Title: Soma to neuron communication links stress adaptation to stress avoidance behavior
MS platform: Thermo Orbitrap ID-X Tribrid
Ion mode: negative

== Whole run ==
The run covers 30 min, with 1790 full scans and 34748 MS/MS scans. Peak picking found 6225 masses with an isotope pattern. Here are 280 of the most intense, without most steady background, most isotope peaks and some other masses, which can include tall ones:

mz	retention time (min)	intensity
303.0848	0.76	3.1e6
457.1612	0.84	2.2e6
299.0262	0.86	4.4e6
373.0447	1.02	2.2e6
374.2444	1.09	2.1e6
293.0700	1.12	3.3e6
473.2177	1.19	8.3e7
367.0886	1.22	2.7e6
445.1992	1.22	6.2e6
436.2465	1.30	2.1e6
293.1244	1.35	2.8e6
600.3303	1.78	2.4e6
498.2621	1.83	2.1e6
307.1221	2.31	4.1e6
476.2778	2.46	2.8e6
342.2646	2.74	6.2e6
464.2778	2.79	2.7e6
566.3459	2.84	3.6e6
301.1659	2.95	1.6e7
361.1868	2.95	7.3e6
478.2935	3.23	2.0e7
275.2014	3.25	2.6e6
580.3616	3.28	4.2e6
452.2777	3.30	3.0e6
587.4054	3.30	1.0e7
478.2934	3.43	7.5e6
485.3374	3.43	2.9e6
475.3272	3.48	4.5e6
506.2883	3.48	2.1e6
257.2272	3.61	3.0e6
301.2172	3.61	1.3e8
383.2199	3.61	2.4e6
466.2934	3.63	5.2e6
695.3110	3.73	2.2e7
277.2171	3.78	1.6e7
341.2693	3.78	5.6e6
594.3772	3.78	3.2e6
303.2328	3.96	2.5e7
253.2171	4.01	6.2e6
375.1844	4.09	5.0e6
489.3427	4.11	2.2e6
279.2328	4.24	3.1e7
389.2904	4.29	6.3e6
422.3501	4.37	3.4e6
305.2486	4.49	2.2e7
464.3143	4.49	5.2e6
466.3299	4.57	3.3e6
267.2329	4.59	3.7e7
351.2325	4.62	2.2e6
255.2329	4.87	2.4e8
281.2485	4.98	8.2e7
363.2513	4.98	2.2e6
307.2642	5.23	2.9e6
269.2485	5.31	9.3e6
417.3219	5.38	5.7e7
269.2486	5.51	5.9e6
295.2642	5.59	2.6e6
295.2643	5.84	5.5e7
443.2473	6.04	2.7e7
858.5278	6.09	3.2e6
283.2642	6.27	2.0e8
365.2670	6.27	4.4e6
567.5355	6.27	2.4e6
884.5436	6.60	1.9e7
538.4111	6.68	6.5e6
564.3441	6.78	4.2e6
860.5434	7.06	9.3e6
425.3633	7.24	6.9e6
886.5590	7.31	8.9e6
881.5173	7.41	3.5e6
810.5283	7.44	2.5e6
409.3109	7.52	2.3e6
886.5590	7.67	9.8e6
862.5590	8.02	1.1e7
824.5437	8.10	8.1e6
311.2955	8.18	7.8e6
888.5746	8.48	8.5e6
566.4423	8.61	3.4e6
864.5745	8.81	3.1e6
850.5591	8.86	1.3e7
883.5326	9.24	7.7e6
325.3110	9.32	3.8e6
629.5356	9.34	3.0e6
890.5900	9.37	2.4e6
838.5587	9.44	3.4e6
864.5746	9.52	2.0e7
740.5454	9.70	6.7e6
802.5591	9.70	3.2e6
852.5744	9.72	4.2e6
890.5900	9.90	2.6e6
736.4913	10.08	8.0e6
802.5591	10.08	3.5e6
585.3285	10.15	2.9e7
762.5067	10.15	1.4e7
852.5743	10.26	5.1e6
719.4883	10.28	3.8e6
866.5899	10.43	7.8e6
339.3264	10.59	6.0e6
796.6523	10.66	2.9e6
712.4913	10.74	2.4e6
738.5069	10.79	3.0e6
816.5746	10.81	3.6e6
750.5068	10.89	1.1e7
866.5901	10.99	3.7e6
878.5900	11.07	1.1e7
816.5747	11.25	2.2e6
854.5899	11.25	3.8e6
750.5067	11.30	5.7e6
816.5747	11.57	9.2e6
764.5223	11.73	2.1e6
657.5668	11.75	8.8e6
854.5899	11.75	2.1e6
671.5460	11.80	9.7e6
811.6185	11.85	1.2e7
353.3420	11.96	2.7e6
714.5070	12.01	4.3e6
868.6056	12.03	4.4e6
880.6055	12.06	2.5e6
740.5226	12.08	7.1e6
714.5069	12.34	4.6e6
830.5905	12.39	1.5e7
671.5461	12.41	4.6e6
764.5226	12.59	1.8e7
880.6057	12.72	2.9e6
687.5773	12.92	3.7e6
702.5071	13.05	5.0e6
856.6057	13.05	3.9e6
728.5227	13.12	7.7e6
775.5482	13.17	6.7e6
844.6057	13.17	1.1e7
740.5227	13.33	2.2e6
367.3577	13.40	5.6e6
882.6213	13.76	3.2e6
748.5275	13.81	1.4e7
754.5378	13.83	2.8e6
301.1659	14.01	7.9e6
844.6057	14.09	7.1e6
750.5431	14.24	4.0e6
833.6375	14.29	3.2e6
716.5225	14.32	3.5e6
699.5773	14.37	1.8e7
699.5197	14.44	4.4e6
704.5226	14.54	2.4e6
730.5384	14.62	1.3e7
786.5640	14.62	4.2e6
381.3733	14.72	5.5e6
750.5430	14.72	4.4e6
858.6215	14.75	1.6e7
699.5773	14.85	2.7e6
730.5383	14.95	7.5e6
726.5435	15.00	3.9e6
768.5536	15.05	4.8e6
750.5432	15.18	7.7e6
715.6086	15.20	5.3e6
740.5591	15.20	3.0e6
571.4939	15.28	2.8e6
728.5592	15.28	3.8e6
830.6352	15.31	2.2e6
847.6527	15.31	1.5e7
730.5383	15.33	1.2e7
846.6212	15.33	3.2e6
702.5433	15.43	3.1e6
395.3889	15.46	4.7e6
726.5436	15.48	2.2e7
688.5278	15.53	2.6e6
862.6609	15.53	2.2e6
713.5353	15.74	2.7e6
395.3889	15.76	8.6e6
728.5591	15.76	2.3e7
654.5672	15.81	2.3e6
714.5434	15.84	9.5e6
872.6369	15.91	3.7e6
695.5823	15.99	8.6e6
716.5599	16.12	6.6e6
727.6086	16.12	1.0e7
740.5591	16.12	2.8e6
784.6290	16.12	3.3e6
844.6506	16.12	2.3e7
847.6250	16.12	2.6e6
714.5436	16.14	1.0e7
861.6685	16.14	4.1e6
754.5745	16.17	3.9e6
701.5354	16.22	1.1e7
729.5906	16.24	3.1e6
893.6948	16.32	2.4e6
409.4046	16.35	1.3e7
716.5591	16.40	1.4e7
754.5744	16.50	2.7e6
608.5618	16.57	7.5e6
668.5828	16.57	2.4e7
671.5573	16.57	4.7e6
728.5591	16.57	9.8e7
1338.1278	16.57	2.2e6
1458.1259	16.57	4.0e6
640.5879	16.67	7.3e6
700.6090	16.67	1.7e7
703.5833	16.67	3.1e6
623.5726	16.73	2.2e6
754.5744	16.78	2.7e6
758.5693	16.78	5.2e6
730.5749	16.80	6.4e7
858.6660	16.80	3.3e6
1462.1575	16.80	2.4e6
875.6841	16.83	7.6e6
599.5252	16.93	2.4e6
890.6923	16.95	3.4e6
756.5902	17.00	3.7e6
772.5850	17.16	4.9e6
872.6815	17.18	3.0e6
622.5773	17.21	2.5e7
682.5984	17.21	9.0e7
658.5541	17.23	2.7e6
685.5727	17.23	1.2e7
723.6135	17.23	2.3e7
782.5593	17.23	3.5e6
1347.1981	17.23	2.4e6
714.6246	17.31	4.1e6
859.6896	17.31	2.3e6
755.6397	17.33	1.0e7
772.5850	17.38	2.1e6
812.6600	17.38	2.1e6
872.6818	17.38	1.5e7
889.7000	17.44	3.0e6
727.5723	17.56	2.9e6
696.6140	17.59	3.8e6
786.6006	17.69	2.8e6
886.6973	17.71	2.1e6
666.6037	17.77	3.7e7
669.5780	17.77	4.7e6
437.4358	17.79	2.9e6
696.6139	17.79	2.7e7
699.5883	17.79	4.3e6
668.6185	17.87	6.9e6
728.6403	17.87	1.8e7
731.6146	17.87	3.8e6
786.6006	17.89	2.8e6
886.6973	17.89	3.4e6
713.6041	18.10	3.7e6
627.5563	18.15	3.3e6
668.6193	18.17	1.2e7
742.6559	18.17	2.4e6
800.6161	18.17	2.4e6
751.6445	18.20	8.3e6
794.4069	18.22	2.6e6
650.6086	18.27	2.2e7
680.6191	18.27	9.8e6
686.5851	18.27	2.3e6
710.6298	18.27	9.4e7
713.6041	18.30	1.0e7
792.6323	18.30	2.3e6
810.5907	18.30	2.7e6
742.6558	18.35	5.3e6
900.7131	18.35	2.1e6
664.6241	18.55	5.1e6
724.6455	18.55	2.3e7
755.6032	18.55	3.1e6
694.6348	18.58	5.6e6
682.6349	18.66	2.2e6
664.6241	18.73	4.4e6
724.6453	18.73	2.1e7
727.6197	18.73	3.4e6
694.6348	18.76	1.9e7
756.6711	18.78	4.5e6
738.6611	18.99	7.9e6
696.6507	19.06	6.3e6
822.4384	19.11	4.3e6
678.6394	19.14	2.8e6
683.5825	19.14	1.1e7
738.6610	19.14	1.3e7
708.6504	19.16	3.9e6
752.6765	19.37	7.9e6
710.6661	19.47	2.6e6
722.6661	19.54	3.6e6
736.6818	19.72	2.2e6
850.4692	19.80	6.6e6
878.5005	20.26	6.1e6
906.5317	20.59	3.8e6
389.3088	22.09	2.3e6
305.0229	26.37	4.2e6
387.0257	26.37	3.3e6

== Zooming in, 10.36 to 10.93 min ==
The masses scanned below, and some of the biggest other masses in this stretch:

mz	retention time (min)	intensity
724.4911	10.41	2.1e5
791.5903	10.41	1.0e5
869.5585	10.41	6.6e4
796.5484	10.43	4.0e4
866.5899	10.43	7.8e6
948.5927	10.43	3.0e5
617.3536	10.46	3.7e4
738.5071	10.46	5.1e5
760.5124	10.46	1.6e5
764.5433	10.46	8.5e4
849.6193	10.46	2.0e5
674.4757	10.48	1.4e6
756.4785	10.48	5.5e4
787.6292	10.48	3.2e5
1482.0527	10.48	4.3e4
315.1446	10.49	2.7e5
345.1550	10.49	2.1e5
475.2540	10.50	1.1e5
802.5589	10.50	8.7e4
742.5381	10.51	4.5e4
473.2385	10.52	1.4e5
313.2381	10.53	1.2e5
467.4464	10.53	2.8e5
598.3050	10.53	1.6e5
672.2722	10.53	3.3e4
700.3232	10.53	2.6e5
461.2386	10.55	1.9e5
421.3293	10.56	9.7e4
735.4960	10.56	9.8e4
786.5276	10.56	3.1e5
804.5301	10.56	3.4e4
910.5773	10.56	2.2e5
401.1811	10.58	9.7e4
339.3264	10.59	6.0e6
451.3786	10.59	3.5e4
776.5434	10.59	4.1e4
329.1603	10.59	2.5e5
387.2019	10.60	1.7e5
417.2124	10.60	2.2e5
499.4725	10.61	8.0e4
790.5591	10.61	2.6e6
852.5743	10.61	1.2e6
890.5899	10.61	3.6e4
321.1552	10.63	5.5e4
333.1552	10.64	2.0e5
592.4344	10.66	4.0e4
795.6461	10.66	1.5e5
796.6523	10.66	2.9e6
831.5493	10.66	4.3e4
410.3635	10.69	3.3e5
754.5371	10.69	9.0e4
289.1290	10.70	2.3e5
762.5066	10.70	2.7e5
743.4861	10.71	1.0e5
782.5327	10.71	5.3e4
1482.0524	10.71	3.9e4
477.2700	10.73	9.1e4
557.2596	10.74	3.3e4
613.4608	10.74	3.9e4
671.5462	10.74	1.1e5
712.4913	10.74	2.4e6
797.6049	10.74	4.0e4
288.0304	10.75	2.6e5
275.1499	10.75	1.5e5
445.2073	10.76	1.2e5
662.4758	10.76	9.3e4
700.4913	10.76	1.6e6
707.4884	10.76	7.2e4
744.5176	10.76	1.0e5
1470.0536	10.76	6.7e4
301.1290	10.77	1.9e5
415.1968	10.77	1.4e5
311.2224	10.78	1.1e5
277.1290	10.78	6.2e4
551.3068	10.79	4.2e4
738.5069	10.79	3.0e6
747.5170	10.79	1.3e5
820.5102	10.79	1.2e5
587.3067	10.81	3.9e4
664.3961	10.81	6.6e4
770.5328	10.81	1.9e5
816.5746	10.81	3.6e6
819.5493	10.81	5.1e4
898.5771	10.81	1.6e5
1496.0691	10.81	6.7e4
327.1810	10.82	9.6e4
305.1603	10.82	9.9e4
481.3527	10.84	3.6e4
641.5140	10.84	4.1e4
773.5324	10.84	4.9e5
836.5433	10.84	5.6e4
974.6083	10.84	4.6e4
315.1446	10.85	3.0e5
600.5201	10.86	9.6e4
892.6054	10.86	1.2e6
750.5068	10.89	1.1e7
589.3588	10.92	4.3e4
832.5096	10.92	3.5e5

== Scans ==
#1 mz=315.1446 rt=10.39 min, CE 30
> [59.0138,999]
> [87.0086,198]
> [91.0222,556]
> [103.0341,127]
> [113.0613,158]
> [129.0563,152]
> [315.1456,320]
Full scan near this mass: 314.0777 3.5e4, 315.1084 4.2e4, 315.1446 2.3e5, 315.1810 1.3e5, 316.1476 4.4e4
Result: Best ion formula, uncertain: C15H23O7-. This scan alone may not settle the call. (p = 0.79) The spectrum may be mixed.
Peaks:
  59.0138 = C2H3O2-
  87.0086 = C3H3O3-
  113.0613 = C6H9O2-
  129.0563 = C6H9O3-
  315.1456 = C15H23O7- precursor

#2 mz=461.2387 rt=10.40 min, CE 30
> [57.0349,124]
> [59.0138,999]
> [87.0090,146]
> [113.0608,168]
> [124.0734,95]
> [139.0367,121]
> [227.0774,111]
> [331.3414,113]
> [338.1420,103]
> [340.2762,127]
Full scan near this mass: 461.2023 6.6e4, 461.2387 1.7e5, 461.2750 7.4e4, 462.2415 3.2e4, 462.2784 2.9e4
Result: Best ion formula, uncertain: C22H37O10-. (p = 0.71) The spectrum may be mixed.
Peaks:
  57.0349 = C3H5O-
  59.0138 = C2H3O2-
  87.0090 = C3H3O3-
  113.0608 = C6H9O2-
  227.0774 = C7H15O8-

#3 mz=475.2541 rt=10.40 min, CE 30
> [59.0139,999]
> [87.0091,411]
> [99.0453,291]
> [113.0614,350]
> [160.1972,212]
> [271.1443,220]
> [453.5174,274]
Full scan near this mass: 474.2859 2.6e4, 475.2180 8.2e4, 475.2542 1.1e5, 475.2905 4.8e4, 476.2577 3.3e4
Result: Best ion formula, uncertain: C23H39O10-. (p = 0.79) The spectrum may be mixed.
Peaks:
  59.0139 = C2H3O2-
  87.0091 = C3H3O3-
  99.0453 = C5H7O2-
  113.0614 = C6H9O2-

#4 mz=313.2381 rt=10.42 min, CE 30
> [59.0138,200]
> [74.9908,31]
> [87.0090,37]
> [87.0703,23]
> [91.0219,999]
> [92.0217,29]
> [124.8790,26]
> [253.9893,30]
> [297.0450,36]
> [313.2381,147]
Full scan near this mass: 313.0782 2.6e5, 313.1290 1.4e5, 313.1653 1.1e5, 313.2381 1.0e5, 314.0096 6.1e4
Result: The ion is C18H33O4-. This scan alone may not settle the call. Much of the strong signal is not assigned to this ion. The spectrum may be mixed.

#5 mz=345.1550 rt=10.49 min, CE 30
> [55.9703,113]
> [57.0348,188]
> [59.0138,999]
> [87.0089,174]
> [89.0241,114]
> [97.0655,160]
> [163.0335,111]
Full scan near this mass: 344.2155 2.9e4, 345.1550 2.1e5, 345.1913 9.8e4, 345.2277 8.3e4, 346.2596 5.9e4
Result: Best ion formula, uncertain: C16H25O8-. (p = 0.81).
Peaks:
  57.0348 = C3H5O-
  59.0138 = C2H3O2-
  87.0089 = C3H3O3-
  89.0241 = C3H5O3-
  97.0655 = C6H9O-

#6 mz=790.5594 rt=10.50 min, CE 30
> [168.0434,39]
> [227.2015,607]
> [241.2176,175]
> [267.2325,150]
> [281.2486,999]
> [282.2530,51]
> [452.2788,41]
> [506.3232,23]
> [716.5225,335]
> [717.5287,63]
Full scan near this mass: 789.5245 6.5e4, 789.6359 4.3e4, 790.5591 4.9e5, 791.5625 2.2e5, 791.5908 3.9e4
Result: [M+CH3COO]- of PC 14:0_18:1, C40H78NO8P (rule-based lipid annotation).
Peaks:
  227.2015 = C14H27O2-
  241.2176 = C15H29O2-
  267.2325 = C17H31O2-
  281.2486 = C18H33O2-
  452.2788 = C21H43NO7P-
  716.5225 = C39H75NO8P- loss of C3H6O2

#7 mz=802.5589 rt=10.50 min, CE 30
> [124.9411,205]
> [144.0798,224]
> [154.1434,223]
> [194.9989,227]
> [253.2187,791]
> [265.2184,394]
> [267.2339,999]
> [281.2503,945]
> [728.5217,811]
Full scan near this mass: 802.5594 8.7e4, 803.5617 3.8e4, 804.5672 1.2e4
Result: Level 3: PC 16:1_17:1 | C41H78NO8P | [M+CH3COO]-.
Peaks:
  728.5217 = C40H75NO8P- loss of C3H6O2

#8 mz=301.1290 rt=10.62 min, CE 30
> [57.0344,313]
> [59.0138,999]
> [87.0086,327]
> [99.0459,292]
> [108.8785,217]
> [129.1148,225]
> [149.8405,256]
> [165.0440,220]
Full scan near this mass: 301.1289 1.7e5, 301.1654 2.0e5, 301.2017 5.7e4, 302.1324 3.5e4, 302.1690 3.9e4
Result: Best ion formula, uncertain: C14H21O7-. (p = 0.62) The spectrum may be mixed.
Peaks:
  57.0344 = C3H5O-
  59.0138 = C2H3O2-
  87.0086 = C3H3O3-
  99.0459 = C5H7O2-

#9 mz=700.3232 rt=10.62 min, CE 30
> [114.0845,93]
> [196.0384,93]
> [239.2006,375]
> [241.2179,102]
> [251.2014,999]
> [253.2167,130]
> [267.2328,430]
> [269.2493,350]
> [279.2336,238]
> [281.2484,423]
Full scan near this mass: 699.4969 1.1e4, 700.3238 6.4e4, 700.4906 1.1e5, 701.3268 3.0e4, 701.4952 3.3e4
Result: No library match. Candidate ion formulas, none certain: C39H46N3O9-, score 0.49. The spectrum may be mixed.

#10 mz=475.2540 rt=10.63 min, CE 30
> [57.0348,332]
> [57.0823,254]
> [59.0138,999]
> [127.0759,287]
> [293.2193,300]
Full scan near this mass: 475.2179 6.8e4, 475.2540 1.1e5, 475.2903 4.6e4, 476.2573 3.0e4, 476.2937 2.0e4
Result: Best ion formula, uncertain: C23H39O10-. (p = 0.54) The spectrum may be mixed.
Peaks:
  57.0348 = C3H5O-
  59.0138 = C2H3O2-
  127.0759 = C7H11O2-

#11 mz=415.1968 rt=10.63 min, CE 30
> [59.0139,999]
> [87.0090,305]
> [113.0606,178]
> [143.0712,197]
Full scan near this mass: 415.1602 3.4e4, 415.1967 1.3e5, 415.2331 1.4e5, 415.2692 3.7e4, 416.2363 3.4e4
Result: Best ion formula, uncertain: C20H31O9-. (p = 0.71) The spectrum may be mixed.
Peaks:
  59.0139 = C2H3O2-
  87.0090 = C3H3O3-
  113.0606 = C6H9O2-
  143.0712 = C7H11O3-

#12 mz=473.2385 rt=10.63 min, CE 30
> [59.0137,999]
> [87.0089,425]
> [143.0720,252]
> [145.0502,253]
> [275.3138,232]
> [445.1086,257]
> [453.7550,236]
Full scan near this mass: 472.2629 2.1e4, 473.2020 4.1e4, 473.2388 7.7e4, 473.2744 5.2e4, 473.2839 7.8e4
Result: Best ion formula, uncertain: C23H37O10-. This ion alone may not settle the call. (p = 0.75) The spectrum may be mixed.
Peaks:
  59.0137 = C2H3O2-
  87.0089 = C3H3O3-
  143.0720 = C7H11O3-
  145.0502 = C6H9O4-

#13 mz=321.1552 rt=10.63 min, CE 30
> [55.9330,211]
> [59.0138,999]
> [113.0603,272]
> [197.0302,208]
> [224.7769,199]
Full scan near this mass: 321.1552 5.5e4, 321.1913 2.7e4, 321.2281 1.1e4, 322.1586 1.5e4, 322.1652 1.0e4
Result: Best ion formula, uncertain: C14H25O8-. (p = 0.89).
Peaks:
  59.0138 = C2H3O2-
  113.0603 = C6H9O2-
  197.0302 = C5H9O8-

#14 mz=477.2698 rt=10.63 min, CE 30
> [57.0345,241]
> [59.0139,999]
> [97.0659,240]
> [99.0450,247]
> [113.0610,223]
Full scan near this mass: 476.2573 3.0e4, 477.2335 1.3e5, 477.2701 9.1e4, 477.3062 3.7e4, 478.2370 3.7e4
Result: Best ion formula, uncertain: C23H41O10-. This ion alone may not settle the call. (p = 0.87) The spectrum may be mixed.
Peaks:
  57.0345 = C3H5O-
  59.0139 = C2H3O2-
  97.0659 = C6H9O-
  99.0450 = C5H7O2-
  113.0610 = C6H9O2-

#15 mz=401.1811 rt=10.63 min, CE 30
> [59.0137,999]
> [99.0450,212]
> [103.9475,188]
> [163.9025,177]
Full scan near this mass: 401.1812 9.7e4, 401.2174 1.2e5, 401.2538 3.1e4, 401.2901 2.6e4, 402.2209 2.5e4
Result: Best ion formula, uncertain: C19H29O9-. (p = 0.73) The spectrum may be mixed.
Peaks:
  59.0137 = C2H3O2-
  99.0450 = C5H7O2-

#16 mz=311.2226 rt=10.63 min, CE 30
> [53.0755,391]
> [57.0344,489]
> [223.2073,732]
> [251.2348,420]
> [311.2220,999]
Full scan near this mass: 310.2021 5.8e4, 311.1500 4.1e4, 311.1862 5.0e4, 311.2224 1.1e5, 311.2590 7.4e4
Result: Best ion formula, uncertain: C18H31O4-. (p = 0.64) The spectrum may be mixed.
Peaks:
  57.0344 = C3H5O-
  223.2073 = C15H27O- loss of C3H4O3
  311.2220 = C18H31O4- precursor

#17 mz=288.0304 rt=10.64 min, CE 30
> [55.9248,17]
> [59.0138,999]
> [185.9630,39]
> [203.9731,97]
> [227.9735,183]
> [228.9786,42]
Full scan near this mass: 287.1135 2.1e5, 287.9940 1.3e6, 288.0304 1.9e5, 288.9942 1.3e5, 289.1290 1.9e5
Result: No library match. Candidate ion formulas, none certain: C11H12Cl2N3O2-, score 0.52. Top candidate: [M-H]- of C11H13Cl2N3O2. Under C11H12Cl2N3O2-: fragments: 227.9735 C8H4Cl2N3O-, 203.9731 C6H4Cl2N3O-, 59.0138 C2H3O2-. The spectrum may be mixed.

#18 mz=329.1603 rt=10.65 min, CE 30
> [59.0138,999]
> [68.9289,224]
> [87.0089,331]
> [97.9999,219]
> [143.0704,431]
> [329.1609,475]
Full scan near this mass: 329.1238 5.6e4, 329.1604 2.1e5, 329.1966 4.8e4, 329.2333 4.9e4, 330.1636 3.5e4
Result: Best ion formula, uncertain: C16H25O7-. (p = 0.54).
Peaks:
  59.0138 = C2H3O2-
  87.0089 = C3H3O3-
  143.0704 = C7H11O3-
  329.1609 = C16H25O7- precursor

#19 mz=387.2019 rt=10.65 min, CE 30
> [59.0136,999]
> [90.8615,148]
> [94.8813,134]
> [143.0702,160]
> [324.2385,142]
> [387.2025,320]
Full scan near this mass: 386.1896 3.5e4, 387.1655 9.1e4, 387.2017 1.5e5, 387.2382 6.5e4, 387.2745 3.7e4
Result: Best ion formula, uncertain: C19H31O8-. (p = 0.86) The spectrum may be mixed.
Peaks:
  59.0136 = C2H3O2-
  387.2025 = C19H31O8- precursor

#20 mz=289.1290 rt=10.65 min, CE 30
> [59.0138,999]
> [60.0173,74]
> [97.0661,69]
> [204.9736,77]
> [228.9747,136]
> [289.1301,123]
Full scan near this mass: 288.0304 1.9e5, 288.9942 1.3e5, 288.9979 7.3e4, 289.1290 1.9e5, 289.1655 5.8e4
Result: Best ion formula, uncertain: C13H21O7-. This scan alone may not settle the call. (p = 0.88) The spectrum may be mixed.
Peaks:
  59.0138 = C2H3O2-
  97.0661 = C6H9O-
  289.1301 = C13H21O7- precursor

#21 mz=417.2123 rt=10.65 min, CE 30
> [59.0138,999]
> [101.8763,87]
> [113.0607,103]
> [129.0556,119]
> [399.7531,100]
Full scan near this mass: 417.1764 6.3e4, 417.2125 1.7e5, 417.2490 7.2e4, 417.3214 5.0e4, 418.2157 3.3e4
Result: Best ion formula, uncertain: C20H33O9-. (p = 0.90) The spectrum may be mixed.
Peaks:
  59.0138 = C2H3O2-
  113.0607 = C6H9O2-
  129.0556 = C6H9O3-

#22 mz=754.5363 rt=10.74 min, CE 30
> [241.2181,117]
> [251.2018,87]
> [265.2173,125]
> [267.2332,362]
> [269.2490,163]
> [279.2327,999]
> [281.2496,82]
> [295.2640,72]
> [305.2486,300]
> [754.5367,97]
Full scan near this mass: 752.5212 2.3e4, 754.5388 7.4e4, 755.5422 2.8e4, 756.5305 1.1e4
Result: Likely formula C42H78NO8P ([M-H]-, ion C42H77NO8P-). (p = 0.97). Likely class: Glycerophospholipids.
Peaks:
  241.2181 = C15H29O2-
  251.2018 = C16H27O2-
  265.2173 = C17H29O2-
  267.2332 = C17H31O2-
  269.2490 = C17H33O2-
  279.2327 = C18H31O2-
  295.2640 = C19H35O2-
  305.2486 = C20H33O2-
  754.5367 = C42H77NO8P- precursor

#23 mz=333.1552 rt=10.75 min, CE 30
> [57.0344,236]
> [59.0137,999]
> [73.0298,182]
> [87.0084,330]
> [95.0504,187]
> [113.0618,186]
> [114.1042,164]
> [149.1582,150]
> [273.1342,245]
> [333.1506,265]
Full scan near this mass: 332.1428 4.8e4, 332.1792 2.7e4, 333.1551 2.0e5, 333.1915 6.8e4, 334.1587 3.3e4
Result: The ion is C15H25O8-. (p = 0.98).
Peaks:
  57.0344 = C3H5O-
  59.0137 = C2H3O2-
  73.0298 = C3H5O2-
  87.0084 = C3H3O3-
  95.0504 = C6H7O-
  273.1342 = C13H21O6- loss of C2H4O2

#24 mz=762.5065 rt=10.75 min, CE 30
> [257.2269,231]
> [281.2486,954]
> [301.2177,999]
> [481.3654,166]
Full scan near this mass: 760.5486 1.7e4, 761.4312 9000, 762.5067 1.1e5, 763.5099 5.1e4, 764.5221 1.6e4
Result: Likely formula C43H74NO8P ([M-H]-, ion C43H73NO8P-). (p = 0.99). Likely class: Glycerophospholipids.
Peaks:
  257.2269 = C19H29-
  281.2486 = C18H33O2-
  301.2177 = C20H29O2-
  481.3654 = C25H54O6P-

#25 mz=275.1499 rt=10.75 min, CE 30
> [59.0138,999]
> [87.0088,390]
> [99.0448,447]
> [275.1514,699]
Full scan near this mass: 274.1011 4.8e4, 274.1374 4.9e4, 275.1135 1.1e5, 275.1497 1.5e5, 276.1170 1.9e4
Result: The ion is C13H23O6-. (p = 0.93).
Peaks:
  59.0138 = C2H3O2-
  87.0088 = C3H3O3-
  99.0448 = C5H7O2-
  275.1514 = C13H23O6- precursor

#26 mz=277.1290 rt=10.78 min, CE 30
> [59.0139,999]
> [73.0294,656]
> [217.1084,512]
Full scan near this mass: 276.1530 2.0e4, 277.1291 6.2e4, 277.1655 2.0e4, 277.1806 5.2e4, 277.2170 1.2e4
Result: The ion is C12H21O7-. (p = 0.93).
Peaks:
  59.0139 = C2H3O2-
  73.0294 = C3H5O2-
  217.1084 = C10H17O5- loss of C2H4O2

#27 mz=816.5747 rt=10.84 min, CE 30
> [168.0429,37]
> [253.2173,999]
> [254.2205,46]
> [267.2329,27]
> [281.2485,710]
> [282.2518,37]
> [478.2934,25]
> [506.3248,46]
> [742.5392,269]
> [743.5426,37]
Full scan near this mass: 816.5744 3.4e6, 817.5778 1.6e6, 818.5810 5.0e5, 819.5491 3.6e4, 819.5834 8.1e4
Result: The fragments point to phosphatidylcholine: PC 16:1_18:1, C42H80NO8P, [M+CH3COO]-.
Peaks:
  253.2173 = C16H29O2-
  281.2485 = C18H33O2-
  506.3248 = C25H49NO7P-
  742.5392 = C41H77NO8P- loss of C3H6O2

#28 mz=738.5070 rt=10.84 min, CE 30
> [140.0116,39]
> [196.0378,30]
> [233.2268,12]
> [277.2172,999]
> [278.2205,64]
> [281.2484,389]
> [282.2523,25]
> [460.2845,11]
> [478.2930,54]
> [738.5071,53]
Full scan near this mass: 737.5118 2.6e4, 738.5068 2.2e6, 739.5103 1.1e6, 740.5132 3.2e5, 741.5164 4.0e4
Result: Lipid: PE 18:1_18:3 (C41H74NO8P, [M-H]-).
Peaks:
  277.2172 = C18H29O2-
  281.2484 = C18H33O2-
  478.2930 = C23H45NO7P-
  738.5071 = C41H73NO8P- precursor

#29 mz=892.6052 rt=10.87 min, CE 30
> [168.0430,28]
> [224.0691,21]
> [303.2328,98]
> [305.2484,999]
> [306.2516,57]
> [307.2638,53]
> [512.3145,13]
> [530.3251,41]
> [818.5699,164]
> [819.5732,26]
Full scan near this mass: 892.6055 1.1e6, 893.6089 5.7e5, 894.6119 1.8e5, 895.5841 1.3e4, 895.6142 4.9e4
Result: Lipid: PC 20:3_20:3 (C48H84NO8P, [M+CH3COO]-).
Peaks:
  303.2328 = C20H31O2-
  305.2484 = C20H33O2-
  307.2638 = C20H35O2-
  530.3251 = C27H49NO7P-
  818.5699 = C47H81NO8P- loss of C3H6O2

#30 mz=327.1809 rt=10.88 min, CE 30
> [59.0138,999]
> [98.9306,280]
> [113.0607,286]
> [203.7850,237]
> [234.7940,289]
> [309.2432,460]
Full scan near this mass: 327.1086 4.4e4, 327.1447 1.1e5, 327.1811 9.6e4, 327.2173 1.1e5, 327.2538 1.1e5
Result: The ion is C17H27O6-. This scan alone may not settle the call. (p = 0.93) The spectrum may be mixed.
Peaks:
  59.0138 = C2H3O2-
  113.0607 = C6H9O2-

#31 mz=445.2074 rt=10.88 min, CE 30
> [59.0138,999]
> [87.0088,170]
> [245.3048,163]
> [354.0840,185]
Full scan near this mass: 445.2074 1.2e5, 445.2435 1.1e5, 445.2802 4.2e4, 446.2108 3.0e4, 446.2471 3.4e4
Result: Best ion formula, uncertain: C21H33O10-. This scan alone may not settle the call. (p = 0.77) The spectrum may be mixed.
Peaks:
  59.0138 = C2H3O2-
  87.0088 = C3H3O3-

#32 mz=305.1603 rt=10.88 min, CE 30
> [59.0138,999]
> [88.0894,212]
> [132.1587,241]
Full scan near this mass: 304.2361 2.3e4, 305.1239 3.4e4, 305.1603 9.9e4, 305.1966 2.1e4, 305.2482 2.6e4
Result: Best ion formula, uncertain: C14H25O7-. (p = 0.85).
Peaks:
  59.0138 = C2H3O2-

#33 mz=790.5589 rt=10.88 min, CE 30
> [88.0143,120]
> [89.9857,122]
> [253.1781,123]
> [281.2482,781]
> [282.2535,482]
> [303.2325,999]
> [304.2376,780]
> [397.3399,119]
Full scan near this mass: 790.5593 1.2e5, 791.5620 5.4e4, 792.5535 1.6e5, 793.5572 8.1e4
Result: Likely formula C41H80NO8P ([M+HCOO]-, ion C42H81NO10P-). (p = 0.85).
Peaks:
  281.2482 = C18H33O2-
  303.2325 = C20H31O2-

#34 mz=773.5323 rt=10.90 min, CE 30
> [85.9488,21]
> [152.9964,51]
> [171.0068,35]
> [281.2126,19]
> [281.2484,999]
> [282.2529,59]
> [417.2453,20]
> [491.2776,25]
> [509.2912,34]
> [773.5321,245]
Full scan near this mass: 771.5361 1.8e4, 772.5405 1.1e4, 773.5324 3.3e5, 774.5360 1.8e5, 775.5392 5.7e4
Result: PG 18:1_18:1, C42H79O10P, [M-H]-; phosphatidylglycerol (or its isomer BMP) by its class-specific fragments.
Peaks:
  152.9964 = C3H6O5P-
  281.2484 = C18H33O2-
  773.5321 = C42H78O10P- precursor

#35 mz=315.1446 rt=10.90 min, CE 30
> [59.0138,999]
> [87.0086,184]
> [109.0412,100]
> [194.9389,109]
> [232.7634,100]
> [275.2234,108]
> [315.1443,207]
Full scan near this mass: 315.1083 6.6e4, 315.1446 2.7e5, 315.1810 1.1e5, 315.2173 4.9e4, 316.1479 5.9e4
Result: The ion is C15H23O7-. This scan alone may not settle the call. (p = 0.93).
Peaks:
  59.0138 = C2H3O2-
  87.0086 = C3H3O3-
  315.1443 = C15H23O7- precursor

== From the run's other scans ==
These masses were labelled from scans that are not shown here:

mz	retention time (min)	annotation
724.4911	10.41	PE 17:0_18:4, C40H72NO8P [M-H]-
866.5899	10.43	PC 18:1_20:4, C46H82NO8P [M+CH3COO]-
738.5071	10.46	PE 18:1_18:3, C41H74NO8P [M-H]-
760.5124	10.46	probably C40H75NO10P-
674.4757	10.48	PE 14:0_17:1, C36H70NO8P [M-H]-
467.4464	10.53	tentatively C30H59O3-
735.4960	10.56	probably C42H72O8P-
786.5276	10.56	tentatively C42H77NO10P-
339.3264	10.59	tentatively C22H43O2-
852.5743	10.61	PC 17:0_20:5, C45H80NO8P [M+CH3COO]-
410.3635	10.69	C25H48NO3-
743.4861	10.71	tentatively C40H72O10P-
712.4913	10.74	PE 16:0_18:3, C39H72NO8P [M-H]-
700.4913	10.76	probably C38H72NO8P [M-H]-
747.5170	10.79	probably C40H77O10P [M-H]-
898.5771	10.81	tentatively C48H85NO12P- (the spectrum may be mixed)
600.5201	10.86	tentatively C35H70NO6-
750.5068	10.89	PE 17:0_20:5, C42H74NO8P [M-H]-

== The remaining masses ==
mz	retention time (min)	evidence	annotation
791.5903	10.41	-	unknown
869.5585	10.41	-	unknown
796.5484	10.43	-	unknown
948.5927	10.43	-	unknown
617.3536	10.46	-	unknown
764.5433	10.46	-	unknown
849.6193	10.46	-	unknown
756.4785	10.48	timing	probably [M-H+CH3COONa]- of the molecule that gives 674.4757 (PE 14:0_17:1)
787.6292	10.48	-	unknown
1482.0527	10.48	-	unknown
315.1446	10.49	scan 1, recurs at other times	tentatively C15H23O7- (the spectrum may be mixed) (perhaps background, or a peak's tail)
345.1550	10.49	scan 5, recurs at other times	tentatively C16H25O8- (perhaps background, or a peak's tail)
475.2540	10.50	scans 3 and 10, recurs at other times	tentatively C23H39O10- (the spectrum may be mixed) (perhaps background, or a peak's tail)
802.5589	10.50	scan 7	PC 16:1_17:1, C41H78NO8P [M+CH3COO]-
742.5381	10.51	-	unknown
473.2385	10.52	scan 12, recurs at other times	tentatively C23H37O10- (the spectrum may be mixed) (perhaps background, or a peak's tail)
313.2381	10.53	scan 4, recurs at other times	probably C18H33O4- (the spectrum may be mixed) (perhaps background, or a peak's tail)
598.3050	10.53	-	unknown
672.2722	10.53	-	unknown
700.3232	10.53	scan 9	unknown
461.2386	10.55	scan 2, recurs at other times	tentatively C22H37O10- (the spectrum may be mixed) (perhaps background, or a peak's tail)
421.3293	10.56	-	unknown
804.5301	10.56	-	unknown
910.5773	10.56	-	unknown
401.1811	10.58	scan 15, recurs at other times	tentatively C19H29O9- (the spectrum may be mixed) (perhaps background, or a peak's tail)
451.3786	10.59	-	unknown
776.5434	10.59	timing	probably [M+HCOO]- of the molecule that gives 790.5591 (PC 14:0_18:1)
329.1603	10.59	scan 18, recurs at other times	tentatively C16H25O7- (perhaps background, or a peak's tail)
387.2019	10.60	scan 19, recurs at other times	tentatively C19H31O8- (the spectrum may be mixed) (perhaps background, or a peak's tail)
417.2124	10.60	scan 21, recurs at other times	tentatively C20H33O9- (the spectrum may be mixed) (perhaps background, or a peak's tail)
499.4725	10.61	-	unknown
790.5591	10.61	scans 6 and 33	PC 14:0_18:1, C40H78NO8P [M+CH3COO]-
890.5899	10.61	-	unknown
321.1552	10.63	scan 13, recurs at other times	tentatively C14H25O8- (perhaps background, or a peak's tail)
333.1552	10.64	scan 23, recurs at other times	C15H25O8- (perhaps background, or a peak's tail)
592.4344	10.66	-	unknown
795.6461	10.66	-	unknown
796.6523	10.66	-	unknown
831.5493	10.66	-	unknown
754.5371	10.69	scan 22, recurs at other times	probably C42H78NO8P [M-H]- (perhaps background, or a peak's tail)
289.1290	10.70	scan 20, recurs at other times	tentatively C13H21O7- (the spectrum may be mixed) (perhaps background, or a peak's tail)
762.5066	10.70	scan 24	probably C43H74NO8P [M-H]-
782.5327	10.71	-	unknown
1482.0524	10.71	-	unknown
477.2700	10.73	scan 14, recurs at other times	tentatively C23H41O10- (the spectrum may be mixed) (perhaps background, or a peak's tail)
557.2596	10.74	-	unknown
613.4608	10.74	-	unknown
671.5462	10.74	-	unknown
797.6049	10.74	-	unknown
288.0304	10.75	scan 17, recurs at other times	unknown (perhaps background, or a peak's tail)
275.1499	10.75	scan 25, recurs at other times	C13H23O6- (perhaps background, or a peak's tail)
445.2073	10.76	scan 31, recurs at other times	tentatively C21H33O10- (the spectrum may be mixed) (perhaps background, or a peak's tail)
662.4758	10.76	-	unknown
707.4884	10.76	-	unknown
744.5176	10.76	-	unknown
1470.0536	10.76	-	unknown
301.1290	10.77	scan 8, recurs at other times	tentatively C14H21O7- (the spectrum may be mixed) (perhaps background, or a peak's tail)
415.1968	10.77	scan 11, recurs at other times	tentatively C20H31O9- (the spectrum may be mixed) (perhaps background, or a peak's tail)
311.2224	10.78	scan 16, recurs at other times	tentatively C18H31O4- (the spectrum may be mixed) (perhaps background, or a peak's tail)
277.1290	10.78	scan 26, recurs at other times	C12H21O7- (perhaps background, or a peak's tail)
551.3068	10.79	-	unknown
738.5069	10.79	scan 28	PE 18:1_18:3, C41H74NO8P [M-H]-
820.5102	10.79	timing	probably [M-H+CH3COONa]- of the molecule that gives 738.5069 (PE 18:1_18:3)
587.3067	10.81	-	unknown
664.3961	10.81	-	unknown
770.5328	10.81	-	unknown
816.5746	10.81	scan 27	PC 16:1_18:1, C42H80NO8P [M+CH3COO]-
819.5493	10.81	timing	probably [M+NO3]- of the molecule that gives 816.5746 (PC 16:1_18:1)
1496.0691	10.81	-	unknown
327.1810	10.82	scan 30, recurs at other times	probably C17H27O6- (the spectrum may be mixed) (perhaps background, or a peak's tail)
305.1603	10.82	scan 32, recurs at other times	tentatively C14H25O7- (perhaps background, or a peak's tail)
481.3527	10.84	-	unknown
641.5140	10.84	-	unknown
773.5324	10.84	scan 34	PG 18:1_18:1 or its isomer BMP, C42H79O10P [M-H]-
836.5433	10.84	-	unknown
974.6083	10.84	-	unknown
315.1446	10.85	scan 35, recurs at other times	probably C15H23O7- (perhaps background, or a peak's tail)
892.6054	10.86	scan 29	PC 20:3_20:3, C48H84NO8P [M+CH3COO]-
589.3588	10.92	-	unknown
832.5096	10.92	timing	probably [M-H+CH3COONa]- of the molecule that gives 750.5068 (PE 17:0_20:5)

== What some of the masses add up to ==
- At 10.48 min, 2 masses probably come from one molecule, PE 14:0_17:1 (C36H70NO8P): 674.4757 [M-H]- and 756.4785 [M-H+CH3COONa]-.
- At 10.61 min, 2 masses probably come from one molecule, PC 14:0_18:1 (C40H78NO8P): 790.5591 [M+CH3COO]- and 776.5434 [M+HCOO]-.
- At 10.79 min, 2 masses probably come from one molecule, PE 18:1_18:3 (C41H74NO8P): 738.5069 [M-H]- and 820.5102 [M-H+CH3COONa]-.
- At 10.81 min, 2 masses probably come from one molecule, PC 16:1_18:1 (C42H80NO8P): 816.5746 [M+CH3COO]- and 819.5493 [M+NO3]-.
- At 10.89 min, 2 masses probably come from one molecule, PE 17:0_20:5 (C42H74NO8P): 750.5068 [M-H]- and 832.5096 [M-H+CH3COONa]-.